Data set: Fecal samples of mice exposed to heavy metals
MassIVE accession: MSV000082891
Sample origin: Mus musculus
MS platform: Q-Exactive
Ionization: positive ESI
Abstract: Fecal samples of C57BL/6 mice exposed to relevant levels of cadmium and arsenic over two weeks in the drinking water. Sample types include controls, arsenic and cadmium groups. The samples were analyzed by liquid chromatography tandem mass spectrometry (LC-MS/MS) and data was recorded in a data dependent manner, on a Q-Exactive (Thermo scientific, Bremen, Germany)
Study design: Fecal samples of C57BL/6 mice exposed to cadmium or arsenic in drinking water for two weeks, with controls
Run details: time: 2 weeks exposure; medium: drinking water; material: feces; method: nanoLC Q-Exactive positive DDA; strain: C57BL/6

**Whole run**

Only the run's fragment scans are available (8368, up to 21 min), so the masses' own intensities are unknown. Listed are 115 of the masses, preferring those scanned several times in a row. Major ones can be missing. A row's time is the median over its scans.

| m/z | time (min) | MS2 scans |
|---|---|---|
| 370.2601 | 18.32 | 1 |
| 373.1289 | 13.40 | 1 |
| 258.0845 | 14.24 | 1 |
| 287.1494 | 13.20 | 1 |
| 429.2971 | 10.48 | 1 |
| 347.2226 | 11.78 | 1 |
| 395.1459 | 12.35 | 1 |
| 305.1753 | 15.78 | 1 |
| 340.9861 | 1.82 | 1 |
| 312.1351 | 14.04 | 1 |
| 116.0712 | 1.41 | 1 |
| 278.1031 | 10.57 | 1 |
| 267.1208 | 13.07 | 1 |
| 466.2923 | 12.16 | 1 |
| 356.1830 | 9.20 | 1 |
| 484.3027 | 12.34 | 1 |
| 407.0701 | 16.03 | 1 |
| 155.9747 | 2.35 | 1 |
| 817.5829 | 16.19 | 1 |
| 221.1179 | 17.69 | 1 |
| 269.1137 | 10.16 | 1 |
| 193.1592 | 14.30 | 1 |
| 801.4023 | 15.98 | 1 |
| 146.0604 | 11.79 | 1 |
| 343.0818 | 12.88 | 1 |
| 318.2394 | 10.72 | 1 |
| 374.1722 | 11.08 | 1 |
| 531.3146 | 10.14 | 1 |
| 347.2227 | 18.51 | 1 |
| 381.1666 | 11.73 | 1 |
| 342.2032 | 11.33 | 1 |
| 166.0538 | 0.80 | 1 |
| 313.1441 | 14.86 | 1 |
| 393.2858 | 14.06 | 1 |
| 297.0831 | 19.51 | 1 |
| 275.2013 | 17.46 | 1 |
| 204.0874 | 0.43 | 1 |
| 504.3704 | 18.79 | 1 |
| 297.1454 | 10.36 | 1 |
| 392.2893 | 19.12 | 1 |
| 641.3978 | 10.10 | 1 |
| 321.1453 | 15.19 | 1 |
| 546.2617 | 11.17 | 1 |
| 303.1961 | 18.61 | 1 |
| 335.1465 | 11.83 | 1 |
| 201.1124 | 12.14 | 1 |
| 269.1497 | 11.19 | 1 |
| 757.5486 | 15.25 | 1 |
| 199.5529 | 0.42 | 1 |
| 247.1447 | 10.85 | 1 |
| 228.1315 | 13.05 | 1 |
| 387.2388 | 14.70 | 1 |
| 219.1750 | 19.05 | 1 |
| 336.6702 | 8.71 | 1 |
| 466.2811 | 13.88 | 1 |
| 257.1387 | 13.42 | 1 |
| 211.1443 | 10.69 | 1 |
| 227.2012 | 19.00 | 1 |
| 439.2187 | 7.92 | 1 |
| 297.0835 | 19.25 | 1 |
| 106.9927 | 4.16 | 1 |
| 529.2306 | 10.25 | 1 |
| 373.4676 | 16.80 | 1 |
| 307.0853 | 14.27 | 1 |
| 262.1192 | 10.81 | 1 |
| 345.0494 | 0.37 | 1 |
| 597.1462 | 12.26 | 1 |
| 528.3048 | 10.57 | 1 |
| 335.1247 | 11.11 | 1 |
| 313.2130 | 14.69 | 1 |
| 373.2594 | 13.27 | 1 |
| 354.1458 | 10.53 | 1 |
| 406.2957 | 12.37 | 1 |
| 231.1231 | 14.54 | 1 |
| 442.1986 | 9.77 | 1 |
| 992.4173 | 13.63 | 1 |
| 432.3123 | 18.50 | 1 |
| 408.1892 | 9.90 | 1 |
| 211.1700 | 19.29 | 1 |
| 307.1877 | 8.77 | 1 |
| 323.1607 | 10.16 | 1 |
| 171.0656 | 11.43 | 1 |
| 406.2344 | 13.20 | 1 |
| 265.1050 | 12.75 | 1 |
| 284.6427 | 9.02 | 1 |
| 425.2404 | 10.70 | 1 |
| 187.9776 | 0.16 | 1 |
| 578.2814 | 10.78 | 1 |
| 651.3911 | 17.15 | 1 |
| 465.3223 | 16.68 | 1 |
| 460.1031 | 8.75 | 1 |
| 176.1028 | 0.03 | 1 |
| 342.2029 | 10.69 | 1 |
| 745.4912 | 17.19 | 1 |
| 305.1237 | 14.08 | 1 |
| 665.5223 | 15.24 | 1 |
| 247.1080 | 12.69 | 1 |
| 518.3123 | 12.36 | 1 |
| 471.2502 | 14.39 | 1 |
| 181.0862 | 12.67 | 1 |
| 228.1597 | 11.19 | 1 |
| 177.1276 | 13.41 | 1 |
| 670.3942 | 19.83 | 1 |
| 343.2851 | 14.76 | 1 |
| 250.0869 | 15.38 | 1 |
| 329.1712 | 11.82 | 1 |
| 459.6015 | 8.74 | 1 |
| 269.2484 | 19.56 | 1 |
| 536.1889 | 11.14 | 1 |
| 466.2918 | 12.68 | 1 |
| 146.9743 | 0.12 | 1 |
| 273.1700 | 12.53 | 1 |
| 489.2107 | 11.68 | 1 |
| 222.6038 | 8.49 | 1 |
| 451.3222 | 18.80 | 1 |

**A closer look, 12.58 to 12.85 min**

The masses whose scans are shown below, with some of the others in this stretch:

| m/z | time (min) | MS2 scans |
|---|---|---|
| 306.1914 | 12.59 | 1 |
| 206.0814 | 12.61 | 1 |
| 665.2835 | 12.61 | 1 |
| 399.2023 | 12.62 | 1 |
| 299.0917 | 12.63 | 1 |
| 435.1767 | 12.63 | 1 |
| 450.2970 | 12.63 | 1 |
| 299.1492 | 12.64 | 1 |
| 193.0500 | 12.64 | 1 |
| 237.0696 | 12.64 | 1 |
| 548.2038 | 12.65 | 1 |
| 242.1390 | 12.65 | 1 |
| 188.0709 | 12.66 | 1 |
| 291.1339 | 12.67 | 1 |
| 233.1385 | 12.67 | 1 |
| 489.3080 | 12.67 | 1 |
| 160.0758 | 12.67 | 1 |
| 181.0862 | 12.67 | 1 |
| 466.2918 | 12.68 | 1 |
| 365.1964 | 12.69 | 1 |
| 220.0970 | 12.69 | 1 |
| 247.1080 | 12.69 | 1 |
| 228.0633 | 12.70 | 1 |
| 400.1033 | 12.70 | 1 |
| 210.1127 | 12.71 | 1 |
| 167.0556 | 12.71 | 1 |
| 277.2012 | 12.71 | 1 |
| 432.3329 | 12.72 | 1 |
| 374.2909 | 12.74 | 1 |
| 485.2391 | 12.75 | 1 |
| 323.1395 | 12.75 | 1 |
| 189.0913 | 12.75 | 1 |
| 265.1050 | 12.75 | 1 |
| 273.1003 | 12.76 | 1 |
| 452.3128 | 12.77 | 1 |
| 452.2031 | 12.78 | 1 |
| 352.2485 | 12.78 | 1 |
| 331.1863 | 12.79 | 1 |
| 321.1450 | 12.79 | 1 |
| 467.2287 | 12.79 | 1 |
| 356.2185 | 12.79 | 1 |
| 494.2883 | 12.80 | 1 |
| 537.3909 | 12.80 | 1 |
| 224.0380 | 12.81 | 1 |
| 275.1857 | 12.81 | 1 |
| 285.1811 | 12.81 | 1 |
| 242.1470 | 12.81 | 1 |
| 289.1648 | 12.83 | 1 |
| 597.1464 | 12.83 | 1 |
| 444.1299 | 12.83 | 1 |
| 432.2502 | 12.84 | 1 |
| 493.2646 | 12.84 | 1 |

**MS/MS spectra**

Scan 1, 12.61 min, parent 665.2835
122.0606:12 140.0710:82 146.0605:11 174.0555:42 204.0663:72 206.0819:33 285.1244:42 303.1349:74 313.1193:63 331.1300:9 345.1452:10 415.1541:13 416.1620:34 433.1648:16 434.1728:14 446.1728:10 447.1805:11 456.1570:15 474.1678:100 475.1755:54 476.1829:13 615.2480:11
Ion formula probably C34H41N4O10+. (p = 0.56).
Peak assignments: 615.2480 C33H35N4O8+; 476.1829 C26H26N3O6+ (C8H15NO4 lost); 475.1755 C23H27N2O9+ (C11H14N2O lost); 474.1678 C26H24N3O6+ (C8H17NO4 lost); 456.1570 C26H22N3O5+; 447.1805 C22H27N2O8+; 446.1728 C25H24N3O5+; 434.1728 C24H24N3O5+; 433.1648 C21H25N2O8+; 416.1620 C24H22N3O4+; 415.1541 C21H23N2O7+; 345.1452 C18H21N2O5+; 331.1300 C17H19N2O5+; 313.1193 C17H17N2O4+; 303.1349 C16H19N2O4+; 285.1244 C16H17N2O3+; 206.0819 C11H12NO3+; 204.0663 C11H10NO3+; 174.0555 C10H8NO2+; 146.0605 C9H8NO+; 140.0710 C7H10NO2+; 122.0606 C7H8NO+

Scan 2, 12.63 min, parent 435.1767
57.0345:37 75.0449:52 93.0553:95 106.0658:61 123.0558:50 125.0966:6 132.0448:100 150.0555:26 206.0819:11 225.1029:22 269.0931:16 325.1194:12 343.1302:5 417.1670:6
Ion C21H27N2O8+, likely [M+H]+ of C21H26N2O8; structure open. (p = 0.84).
Candidates for C21H26N2O8 [M+H]+, with the chance of each: 20% O=C(Nc1ccc(Cc2ccc(NC(=O)OCC(O)CO)cc2)cc1)OCC(O)CO (in silico); 3% O=C(Nc1ccc(Cc2ccc(NC(=O)OC(CO)CO)cc2)cc1)OC(CO)CO; 77% not listed
Peak assignments: 417.1670 C21H25N2O7+ (H2O lost); 343.1302 C18H19N2O5+ (C3H8O3 lost); 325.1194 C18H17N2O4+; 269.0931 C15H13N2O3+ (C6H14O5 lost); 225.1029 C14H13N2O+; 206.0819 C11H12NO3+; 150.0555 C8H8NO2+; 132.0448 C8H6NO+; 125.0966 C8H13O+; 123.0558 C6H7N2O+; 106.0658 C7H8N+; 93.0553 C3H9O3+; 75.0449 C3H7O2+; 57.0345 C3H5O+

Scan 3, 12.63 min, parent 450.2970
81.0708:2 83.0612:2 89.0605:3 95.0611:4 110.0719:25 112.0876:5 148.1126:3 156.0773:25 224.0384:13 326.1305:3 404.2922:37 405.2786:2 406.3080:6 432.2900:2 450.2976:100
Ion formula probably C24H40N3O5+. This ion alone may not settle the call. (p = 0.53).
Peak assignments: 450.2976 precursor; 432.2900 C24H38N3O4+ (H2O lost); 406.3080 C23H40N3O3+ (CO2 lost); 405.2786 C23H37N2O4+ (CH3NO lost); 404.2922 C23H38N3O3+ (CH2O2 lost); 156.0773 C6H10N3O2+; 148.1126 C10H14N+; 112.0876 C5H10N3+; 110.0719 C5H8N3+; 95.0611 C5H7N2+; 83.0612 C4H7N2+; 81.0708 C6H9+

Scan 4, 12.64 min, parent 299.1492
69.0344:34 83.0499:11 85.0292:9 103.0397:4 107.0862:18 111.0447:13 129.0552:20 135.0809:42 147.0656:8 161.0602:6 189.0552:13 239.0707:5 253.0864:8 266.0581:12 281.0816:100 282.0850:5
Ion formula probably C15H23O6+. This scan alone may not settle the call. (p = 0.70).
Peak assignments: 161.0602 C10H9O2+; 147.0656 C6H11O4+ (C9H12O2 lost); 135.0809 C9H11O+ (C6H12O5 lost); 129.0552 C6H9O3+ (C9H14O3 lost); 111.0447 C6H7O2+ (C9H16O4 lost); 107.0862 C8H11+ (C7H12O6 lost); 103.0397 C4H7O3+ (C11H16O3 lost); 85.0292 C4H5O2+; 83.0499 C5H7O+; 69.0344 C4H5O+

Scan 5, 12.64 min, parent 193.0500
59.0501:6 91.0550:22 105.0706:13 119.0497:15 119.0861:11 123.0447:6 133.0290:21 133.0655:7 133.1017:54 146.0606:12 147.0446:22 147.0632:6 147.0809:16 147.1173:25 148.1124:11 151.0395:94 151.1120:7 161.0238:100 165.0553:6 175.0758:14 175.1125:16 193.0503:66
The ion is C10H9O4+. (p = 1.00).
Candidates for C10H10O5 [M+H-H2O]+, with the chance of each: 26% Hydroxyferulic acid, COc1cc(C=CC(=O)O)cc(O)c1O; 74% not listed
Peak assignments: 193.0503 precursor; 165.0553 C9H9O3+ (CO lost); 161.0238 C9H5O3+ (CH4O lost); 151.0395 C8H7O3+ (C2H2O lost); 147.0446 C9H7O2+ (CH2O2 lost); 133.0290 C8H5O2+ (C2H4O2 lost); 123.0447 C7H7O2+ (C3H2O2 lost); 119.0497 C8H7O+ (C2H2O3 lost); 105.0706 C8H9+ (C2O4 lost); 91.0550 C7H7+ (C3H2O4 lost)

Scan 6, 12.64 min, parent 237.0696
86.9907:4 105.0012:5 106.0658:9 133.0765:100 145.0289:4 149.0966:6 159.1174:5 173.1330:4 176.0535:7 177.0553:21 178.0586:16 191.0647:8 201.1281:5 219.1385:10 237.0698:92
Ion C11H13N2O2S+, likely [M+H]+ of C11H12N2O2S; structure open. (p = 0.76).
Candidates for C11H12N2O2S [M+H]+, with the chance of each: 10% CNc1ccc(C2=NC(C(=O)O)CS2)cc1; 6% COC(=O)c1sc2nc(C)cc(C)c2c1N; 84% not listed
Peak assignments: 237.0698 precursor; 191.0647 C10H11N2S+ (CH2O2 lost); 176.0535 C10H10NS+ (CH3NO2 lost); 149.0966 C10H13O+ (CN2OS lost); 145.0289 C9H5O2+ (C2H8N2S lost); 133.0765 C8H9N2+ (C3H4O2S lost); 106.0658 C7H8N+ (C4H5NO2S lost); 105.0012 C3H5O2S+ (C8H8N2 lost); 86.9907 C3H3OS+ (C8H10N2O lost)

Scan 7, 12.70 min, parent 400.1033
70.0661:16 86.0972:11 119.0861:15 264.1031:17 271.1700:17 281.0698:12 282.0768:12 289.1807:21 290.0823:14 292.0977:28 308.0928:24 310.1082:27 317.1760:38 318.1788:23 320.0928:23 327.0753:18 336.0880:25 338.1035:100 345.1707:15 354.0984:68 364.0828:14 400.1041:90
Ion C20H18NO8+, likely [M+H]+ of C20H17NO8; structure open. (p = 0.90).
Peak assignments: 400.1041 precursor; 364.0828 C20H14NO6+ (2 H2O lost); 354.0984 C19H16NO6+ (CH2O2 lost); 338.1035 C19H16NO5+ (CH2O3 lost); 336.0880 C19H14NO5+ (CH2O2 + H2O lost); 327.0753 C17H13NO6+•; 320.0928 C19H14NO4+ (CH4O4 lost); 310.1082 C18H16NO4+ (C2H2O4 lost); 308.0928 C18H14NO4+ (C2H4O4 lost); 292.0977 C18H14NO3+ (C2H4O5 lost); 290.0823 C18H12NO3+ (C2H6O5 lost); 282.0768 C16H12NO4+ (C4H6O4 lost); 281.0698 C16H11NO4+•; 264.1031 C17H14NO2+ (C3H4O6 lost); 119.0861 C9H11+; 70.0661 C4H8N+

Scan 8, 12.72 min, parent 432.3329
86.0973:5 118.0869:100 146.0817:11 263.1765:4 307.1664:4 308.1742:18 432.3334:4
Small ions: 146.0817 C6H12NO3+, 118.0869 C5H12NO2+. Formula candidates: C23H46NO6+ 0.47. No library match.

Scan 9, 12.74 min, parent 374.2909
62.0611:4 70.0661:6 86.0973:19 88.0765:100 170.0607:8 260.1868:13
Ion C20H40NO5+, likely [M+H]+ of C20H39NO5; structure open. (p = 0.81).
Peak assignments: 260.1868 C13H26NO4+ (C7H14O lost); 88.0765 C4H10NO+; 86.0973 C5H12N+; 70.0661 C4H8N+; 62.0611 C2H8NO+

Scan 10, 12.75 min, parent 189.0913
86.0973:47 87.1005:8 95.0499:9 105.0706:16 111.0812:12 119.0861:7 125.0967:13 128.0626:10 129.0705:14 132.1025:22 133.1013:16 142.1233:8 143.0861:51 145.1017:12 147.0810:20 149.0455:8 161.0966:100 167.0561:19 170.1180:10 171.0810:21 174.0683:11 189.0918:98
Mass differences fit H2O to 171.0810, CO to 161.0966, C2H2O to 147.0810, CH2O2 to 143.0861. Small ions: 145.1017 C11H13+, 143.0861 C11H11+, 133.1013 C10H13+, 129.0705 C10H9+, 125.0967 C8H13O+, 119.0861 C9H11+, 111.0812 C7H11O+, 105.0706 C8H9+, 95.0499 C6H7O+, 86.0973 C5H12N+. Formula: undetermined. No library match.

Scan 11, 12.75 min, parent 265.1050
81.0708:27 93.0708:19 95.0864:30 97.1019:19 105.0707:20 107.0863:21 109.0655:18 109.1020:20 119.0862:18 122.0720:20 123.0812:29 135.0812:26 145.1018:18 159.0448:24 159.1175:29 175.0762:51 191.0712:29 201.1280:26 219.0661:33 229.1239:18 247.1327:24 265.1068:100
The ion is C12H18NaO5+. This ion alone may not settle the call. (p = 0.96).
Peak assignments: 265.1068 precursor; 191.0712 C11H11O3+; 175.0762 C11H11O2+; 159.0448 C10H7O2+; 145.1018 C11H13+; 135.0812 C9H11O+ (C3H7NaO4 lost); 123.0812 C8H11O+ (C4H7NaO4 lost); 119.0862 C9H11+ (C3H7NaO5 lost); 109.1020 C8H13+ (C4H5NaO5 lost); 109.0655 C7H9O+ (C5H9NaO4 lost); 107.0863 C8H11+ (C4H7NaO5 lost); 105.0707 C8H9+ (C4H9NaO5 lost); 97.1019 C7H13+ (C5H5NaO5 lost); 95.0864 C7H11+ (C5H7NaO5 lost); 93.0708 C7H9+ (C5H9NaO5 lost); 81.0708 C6H9+ (C6H9NaO5 lost)

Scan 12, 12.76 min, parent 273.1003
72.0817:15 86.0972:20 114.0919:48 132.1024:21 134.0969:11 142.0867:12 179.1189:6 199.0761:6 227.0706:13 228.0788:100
Mass differences fit CH3NO to 228.0788. Small ions: 134.0969 C9H12N+, 114.0919 C6H12NO+, 86.0972 C5H12N+, 72.0817 C4H10N+. Formula candidates: C11H18N2O4P+ 0.26. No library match.

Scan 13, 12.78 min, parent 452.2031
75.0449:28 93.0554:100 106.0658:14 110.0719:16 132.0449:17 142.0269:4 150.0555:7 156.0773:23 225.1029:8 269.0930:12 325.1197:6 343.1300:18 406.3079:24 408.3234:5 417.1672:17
Mass differences fit H2O + NH3 to 417.1672. Small ions: 156.0773 C6H10N3O2+, 110.0719 C5H8N3+, 106.0658 C7H8N+, 93.0554 C3H9O3+, 75.0449 C3H7O2+. Formula: undetermined. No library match.

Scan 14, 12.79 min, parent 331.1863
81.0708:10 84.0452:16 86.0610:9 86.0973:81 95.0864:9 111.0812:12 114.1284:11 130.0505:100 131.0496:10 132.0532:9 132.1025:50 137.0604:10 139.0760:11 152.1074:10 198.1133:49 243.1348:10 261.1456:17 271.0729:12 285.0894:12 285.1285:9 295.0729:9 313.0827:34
Ion C15H27N2O6+, likely [M+H]+ of C15H26N2O6; structure open. (p = 0.91).
Peak assignments: 261.1456 C11H21N2O5+ (C4H6O lost); 243.1348 C11H19N2O4+ (C4H8O2 lost); 198.1133 C10H16NO3+ (C5H11NO3 lost); 152.1074 C9H14NO+ (C6H13NO5 lost); 139.0760 C8H11O2+ (C7H16N2O4 lost); 137.0604 C8H9O2+ (C7H18N2O4 lost); 132.1025 C6H14NO2+ (C9H13NO4 lost); 131.0496 C9H7O+; 130.0505 C5H8NO3+; 114.1284 C7H16N+; 111.0812 C7H11O+; 95.0864 C7H11+; 86.0973 C5H12N+; 86.0610 C4H8NO+; 84.0452 C4H6NO+; 81.0708 C6H9+

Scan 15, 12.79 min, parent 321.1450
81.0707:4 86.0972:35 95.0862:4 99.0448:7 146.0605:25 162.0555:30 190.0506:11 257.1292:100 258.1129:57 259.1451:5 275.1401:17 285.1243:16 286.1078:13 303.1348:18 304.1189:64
Ion formula probably C16H21N2O5+. The call may need more than this one scan. (p = 0.66).
Candidates for C16H20N2O5 [M+H]+, with the chance of each: 12% NC(Cc1cn(C2CC(O)C(CO)O2)c2ccccc12)C(=O)O (in silico); 88% not listed
Peak assignments: 304.1189 C16H18NO5+ (NH3 lost); 303.1348 C16H19N2O4+ (H2O lost); 286.1078 C16H16NO4+ (H2O + NH3 lost); 285.1243 C16H17N2O3+ (2 H2O lost); 275.1401 C15H19N2O3+ (CH2O2 lost); 259.1451 C15H19N2O2+ (CH2O3 lost); 258.1129 C15H16NO3+ (CH5NO2 lost); 257.1292 C15H17N2O2+ (CH2O2 + H2O lost); 190.0506 C10H8NO3+ (C6H13NO2 lost); 162.0555 C9H8NO2+ (C7H13NO3 lost); 146.0605 C9H8NO+ (C7H13NO4 lost); 99.0448 C5H7O2+; 95.0862 C7H11+; 86.0972 C5H12N+; 81.0707 C6H9+

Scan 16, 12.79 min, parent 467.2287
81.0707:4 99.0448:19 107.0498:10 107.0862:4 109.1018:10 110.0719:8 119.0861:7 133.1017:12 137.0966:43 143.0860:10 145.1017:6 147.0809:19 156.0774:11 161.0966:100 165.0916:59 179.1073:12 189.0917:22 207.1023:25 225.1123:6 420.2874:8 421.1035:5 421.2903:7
Ion formula probably C24H35O9+. (p = 0.75).
Peak assignments: 207.1023 C12H15O3+; 189.0917 C12H13O2+; 179.1073 C11H15O2+; 165.0916 C10H13O2+; 161.0966 C11H13O+; 147.0809 C10H11O+; 145.1017 C11H13+; 143.0860 C11H11+; 137.0966 C9H13O+; 133.1017 C10H13+; 119.0861 C9H11+; 109.1018 C8H13+; 107.0862 C8H11+; 107.0498 C7H7O+; 99.0448 C5H7O2+; 81.0707 C6H9+

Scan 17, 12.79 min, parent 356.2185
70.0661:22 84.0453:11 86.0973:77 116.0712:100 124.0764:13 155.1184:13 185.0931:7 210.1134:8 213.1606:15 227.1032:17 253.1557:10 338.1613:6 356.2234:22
Ion formula probably C17H30N3O5+. The call may need more than this one scan. (p = 0.75).
Candidates for C17H29N3O5 [M+H]+, with the chance of each: 39% N(alpha)-acetyl-N(tele)-(1,4-dihydroxynonan-3-yl)-histidine, CCCCCC(O)C(CCO)n1cnc(CC(NC(C)=O)C(=O)O)c1; 61% not listed
Peak assignments: 356.2234 precursor; 253.1557 C13H21N2O3+ (C4H9NO2 lost); 227.1032 C10H15N2O4+ (C7H15NO lost); 213.1606 C11H21N2O2+ (C6H9NO3 lost); 210.1134 C11H16NO3+ (C6H14N2O2 lost); 185.0931 C8H13N2O3+ (C9H17NO2 lost); 155.1184 C8H15N2O+; 124.0764 C7H10NO+; 116.0712 C5H10NO2+; 86.0973 C5H12N+; 84.0453 C4H6NO+; 70.0661 C4H8N+

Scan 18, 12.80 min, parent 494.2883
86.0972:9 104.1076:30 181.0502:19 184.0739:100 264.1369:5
A weak lead: PC 15:1, C23H44NO8P, [M+H]+. (p = 0.78).
Peak assignments: 264.1369 C11H23NO4P+; 184.0739 C5H15NO4P+; 181.0502 C9H9O4+; 104.1076 C5H14NO+; 86.0972 C5H12N+

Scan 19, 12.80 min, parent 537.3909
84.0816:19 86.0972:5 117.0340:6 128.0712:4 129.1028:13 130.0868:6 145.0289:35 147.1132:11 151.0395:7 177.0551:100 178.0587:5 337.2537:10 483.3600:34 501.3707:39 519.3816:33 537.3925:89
Ion C30H53N2O6+, likely [M+H]+ of C30H52N2O6; structure open. (p = 0.86). Class: Steroids and steroid derivatives. This scan alone may not settle the call.
Candidates for C30H52N2O6 [M+H]+, with the chance of each: 6% Lys-bMCA, CC(CCC(=O)NC(CCCCN)C(=O)O)C1CCC2C3C(O)C(O)C4CC(O)CCC4(C)C3CCC12C (in silico); 4% Lys-CA, CC(CCC(=O)NC(CCCCN)C(=O)O)C1CCC2C3C(O)CC4CC(O)CCC4(C)C3CC(O)C12C; 90% not listed
Peak assignments: 537.3925 precursor; 519.3816 C30H51N2O5+ (H2O lost); 501.3707 C30H49N2O4+ (2 H2O lost); 483.3600 C30H47N2O3+ (3 H2O lost); 177.0551 C10H9O3+; 151.0395 C8H7O3+; 147.1132 C6H15N2O2+; 145.0289 C9H5O2+; 130.0868 C6H12NO2+; 129.1028 C6H13N2O+; 128.0712 C6H10NO2+; 117.0340 C8H5O+; 86.0972 C5H12N+; 84.0816 C5H10N+

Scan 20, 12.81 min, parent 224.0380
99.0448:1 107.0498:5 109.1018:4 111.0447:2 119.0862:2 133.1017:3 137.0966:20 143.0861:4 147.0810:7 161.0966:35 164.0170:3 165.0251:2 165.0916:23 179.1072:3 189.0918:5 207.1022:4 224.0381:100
Ion formula probably C10H10NO3S+. The call may need more than this one scan.

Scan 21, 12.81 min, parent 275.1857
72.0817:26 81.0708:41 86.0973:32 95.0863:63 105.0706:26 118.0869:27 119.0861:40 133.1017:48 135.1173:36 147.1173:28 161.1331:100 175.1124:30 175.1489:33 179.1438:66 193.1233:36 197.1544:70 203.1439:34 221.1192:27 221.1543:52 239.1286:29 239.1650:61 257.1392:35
Mass differences fit 2 H2O to 239.1650, 3 H2O to 221.1543. Small ions: 95.0863 C7H11+, 86.0973 C5H12N+, 81.0708 C6H9+, 72.0817 C4H10N+. Formula: undetermined. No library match.

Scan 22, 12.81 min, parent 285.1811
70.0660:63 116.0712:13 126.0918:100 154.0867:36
Ion C14H25N2O4+, likely [M+H]+ of C14H24N2O4; structure open. (p = 0.99).
Candidates for C14H24N2O4 [M+H]+, with the chance of each: 9% CCC(=O)NC(C(=O)N1CCCC1C(=O)O)C(C)CC (in silico); 4% CCC(=O)NC(CC(C)C)C(=O)N1CCCC1C(=O)O (in silico); 87% not listed
Peak assignments: 154.0867 C8H12NO2+ (C6H13NO2 lost); 126.0918 C7H12NO+ (C7H13NO3 lost); 116.0712 C5H10NO2+ (C9H15NO2 lost); 70.0660 C4H8N+

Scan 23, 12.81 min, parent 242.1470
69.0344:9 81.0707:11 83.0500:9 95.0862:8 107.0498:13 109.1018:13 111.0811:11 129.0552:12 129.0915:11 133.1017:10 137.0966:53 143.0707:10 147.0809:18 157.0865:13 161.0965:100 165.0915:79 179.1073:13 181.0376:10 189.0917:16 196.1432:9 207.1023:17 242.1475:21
Formula: undetermined. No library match.

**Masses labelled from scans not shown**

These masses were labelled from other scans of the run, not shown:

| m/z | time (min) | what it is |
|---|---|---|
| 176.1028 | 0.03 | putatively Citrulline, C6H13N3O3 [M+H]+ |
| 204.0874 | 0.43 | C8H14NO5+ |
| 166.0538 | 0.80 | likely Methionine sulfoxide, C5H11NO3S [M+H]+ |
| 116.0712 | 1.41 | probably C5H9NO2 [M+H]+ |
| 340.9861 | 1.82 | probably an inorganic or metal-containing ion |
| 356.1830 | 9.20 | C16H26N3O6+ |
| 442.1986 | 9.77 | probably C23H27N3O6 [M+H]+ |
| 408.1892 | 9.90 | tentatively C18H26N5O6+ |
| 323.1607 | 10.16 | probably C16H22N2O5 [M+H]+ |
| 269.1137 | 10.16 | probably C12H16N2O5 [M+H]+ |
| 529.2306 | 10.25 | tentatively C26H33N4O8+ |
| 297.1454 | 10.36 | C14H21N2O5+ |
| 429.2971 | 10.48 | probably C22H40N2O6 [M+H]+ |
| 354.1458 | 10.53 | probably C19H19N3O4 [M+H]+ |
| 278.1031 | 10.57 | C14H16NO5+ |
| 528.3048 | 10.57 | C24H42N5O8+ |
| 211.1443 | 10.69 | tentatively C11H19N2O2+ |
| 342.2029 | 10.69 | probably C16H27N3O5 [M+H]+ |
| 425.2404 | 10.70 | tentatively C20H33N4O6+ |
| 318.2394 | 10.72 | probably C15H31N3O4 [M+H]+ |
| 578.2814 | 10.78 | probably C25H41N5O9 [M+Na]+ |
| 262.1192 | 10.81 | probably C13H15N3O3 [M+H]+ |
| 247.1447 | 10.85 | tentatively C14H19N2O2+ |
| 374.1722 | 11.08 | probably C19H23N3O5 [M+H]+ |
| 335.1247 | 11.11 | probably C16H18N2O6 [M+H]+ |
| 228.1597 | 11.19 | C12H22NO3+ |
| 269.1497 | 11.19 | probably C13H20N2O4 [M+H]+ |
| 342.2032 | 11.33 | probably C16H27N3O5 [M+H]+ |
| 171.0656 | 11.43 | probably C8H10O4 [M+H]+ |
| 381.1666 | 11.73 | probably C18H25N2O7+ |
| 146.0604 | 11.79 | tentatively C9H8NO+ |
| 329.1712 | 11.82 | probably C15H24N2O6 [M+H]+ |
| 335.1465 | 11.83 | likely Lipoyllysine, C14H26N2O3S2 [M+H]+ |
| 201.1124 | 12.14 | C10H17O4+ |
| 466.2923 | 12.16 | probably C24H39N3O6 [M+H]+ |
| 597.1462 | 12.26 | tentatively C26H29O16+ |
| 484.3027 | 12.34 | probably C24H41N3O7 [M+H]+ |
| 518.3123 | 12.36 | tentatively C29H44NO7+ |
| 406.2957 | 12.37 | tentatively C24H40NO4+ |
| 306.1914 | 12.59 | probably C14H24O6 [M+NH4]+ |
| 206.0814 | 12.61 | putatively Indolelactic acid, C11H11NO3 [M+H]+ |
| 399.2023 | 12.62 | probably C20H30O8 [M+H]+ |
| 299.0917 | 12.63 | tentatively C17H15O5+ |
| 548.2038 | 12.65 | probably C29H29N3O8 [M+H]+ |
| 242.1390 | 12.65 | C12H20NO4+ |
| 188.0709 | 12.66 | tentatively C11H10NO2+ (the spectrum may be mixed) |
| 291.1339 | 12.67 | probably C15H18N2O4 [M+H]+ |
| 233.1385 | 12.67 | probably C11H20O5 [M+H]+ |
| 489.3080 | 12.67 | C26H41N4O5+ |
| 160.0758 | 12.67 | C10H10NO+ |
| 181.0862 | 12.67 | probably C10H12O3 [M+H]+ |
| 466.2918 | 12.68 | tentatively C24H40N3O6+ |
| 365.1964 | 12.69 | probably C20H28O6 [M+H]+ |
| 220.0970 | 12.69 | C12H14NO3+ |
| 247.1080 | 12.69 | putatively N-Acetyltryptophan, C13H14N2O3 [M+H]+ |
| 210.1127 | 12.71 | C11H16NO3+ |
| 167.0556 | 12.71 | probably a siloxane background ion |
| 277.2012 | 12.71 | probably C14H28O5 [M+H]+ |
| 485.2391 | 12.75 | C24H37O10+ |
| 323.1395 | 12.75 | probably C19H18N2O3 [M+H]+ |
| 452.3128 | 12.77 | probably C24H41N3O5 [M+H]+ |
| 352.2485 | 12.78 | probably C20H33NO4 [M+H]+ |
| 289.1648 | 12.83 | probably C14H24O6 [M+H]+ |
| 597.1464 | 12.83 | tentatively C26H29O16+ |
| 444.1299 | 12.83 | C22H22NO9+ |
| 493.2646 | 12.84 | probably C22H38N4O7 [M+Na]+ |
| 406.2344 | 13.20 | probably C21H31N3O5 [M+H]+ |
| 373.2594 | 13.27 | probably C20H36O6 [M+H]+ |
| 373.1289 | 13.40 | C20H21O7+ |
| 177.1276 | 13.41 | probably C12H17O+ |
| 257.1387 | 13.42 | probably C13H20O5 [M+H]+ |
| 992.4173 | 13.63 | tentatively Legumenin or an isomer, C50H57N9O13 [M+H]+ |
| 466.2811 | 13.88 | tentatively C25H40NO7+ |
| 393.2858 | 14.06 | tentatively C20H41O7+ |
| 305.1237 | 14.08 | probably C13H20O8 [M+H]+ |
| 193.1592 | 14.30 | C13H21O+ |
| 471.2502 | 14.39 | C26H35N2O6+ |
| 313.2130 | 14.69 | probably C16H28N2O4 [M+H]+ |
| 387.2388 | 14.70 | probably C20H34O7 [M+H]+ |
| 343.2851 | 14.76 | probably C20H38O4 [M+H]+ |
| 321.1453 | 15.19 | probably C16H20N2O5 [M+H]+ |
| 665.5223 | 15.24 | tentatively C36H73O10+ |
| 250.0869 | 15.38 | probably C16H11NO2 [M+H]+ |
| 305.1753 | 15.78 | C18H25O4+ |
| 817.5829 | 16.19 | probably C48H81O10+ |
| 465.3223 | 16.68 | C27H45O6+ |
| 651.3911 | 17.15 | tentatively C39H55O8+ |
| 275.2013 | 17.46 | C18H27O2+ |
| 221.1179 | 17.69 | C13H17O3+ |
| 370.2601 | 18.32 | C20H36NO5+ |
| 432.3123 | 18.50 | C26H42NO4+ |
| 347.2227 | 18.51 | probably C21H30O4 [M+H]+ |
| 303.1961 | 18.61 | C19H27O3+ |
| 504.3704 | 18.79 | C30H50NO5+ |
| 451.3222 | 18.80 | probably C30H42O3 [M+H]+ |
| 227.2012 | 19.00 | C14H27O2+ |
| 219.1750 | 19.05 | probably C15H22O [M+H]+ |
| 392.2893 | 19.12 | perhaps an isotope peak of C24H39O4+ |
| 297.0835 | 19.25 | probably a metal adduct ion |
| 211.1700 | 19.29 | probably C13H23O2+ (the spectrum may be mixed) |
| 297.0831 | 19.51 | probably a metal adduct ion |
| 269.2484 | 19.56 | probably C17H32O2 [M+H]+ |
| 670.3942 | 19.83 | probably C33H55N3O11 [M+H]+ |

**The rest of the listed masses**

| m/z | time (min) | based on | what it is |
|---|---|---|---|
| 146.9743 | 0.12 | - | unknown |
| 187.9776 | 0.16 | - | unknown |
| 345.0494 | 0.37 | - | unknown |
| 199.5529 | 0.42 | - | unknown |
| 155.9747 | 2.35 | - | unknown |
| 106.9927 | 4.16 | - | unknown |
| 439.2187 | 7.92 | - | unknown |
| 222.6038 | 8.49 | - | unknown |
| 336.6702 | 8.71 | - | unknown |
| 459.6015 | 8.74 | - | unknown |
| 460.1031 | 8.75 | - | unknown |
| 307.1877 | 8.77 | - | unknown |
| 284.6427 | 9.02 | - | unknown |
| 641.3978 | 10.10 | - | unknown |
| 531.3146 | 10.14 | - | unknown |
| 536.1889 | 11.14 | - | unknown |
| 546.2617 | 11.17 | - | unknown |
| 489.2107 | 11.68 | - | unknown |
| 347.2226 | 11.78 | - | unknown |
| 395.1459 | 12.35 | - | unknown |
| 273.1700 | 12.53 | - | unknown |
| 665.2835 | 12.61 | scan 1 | tentatively C34H41N4O10+ |
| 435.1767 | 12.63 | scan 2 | probably C21H26N2O8 [M+H]+ |
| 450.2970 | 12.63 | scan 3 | tentatively C24H40N3O5+ |
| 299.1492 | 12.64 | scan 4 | tentatively C15H23O6+ |
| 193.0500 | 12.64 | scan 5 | C10H9O4+ |
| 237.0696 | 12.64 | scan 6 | probably C11H12N2O2S [M+H]+ |
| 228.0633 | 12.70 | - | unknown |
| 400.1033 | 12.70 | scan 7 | probably C20H17NO8 [M+H]+ |
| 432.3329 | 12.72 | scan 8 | unknown |
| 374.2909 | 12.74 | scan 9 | probably C20H39NO5 [M+H]+ |
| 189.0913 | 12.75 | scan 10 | unknown |
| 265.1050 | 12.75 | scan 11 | probably C12H18NaO5+ |
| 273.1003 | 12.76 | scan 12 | unknown |
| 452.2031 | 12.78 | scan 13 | unknown |
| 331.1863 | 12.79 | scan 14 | probably C15H26N2O6 [M+H]+ |
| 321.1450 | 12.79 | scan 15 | tentatively C16H21N2O5+ |
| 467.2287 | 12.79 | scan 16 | tentatively C24H35O9+ |
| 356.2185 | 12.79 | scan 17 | tentatively C17H30N3O5+ |
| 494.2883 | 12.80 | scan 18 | tentatively PC 15:1, C23H44NO8P [M+H]+ |
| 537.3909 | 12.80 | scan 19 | probably C30H52N2O6 [M+H]+ |
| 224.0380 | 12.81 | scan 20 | tentatively C10H10NO3S+ |
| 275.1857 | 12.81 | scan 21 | unknown |
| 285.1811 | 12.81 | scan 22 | probably C14H24N2O4 [M+H]+ |
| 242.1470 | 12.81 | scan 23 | unknown |
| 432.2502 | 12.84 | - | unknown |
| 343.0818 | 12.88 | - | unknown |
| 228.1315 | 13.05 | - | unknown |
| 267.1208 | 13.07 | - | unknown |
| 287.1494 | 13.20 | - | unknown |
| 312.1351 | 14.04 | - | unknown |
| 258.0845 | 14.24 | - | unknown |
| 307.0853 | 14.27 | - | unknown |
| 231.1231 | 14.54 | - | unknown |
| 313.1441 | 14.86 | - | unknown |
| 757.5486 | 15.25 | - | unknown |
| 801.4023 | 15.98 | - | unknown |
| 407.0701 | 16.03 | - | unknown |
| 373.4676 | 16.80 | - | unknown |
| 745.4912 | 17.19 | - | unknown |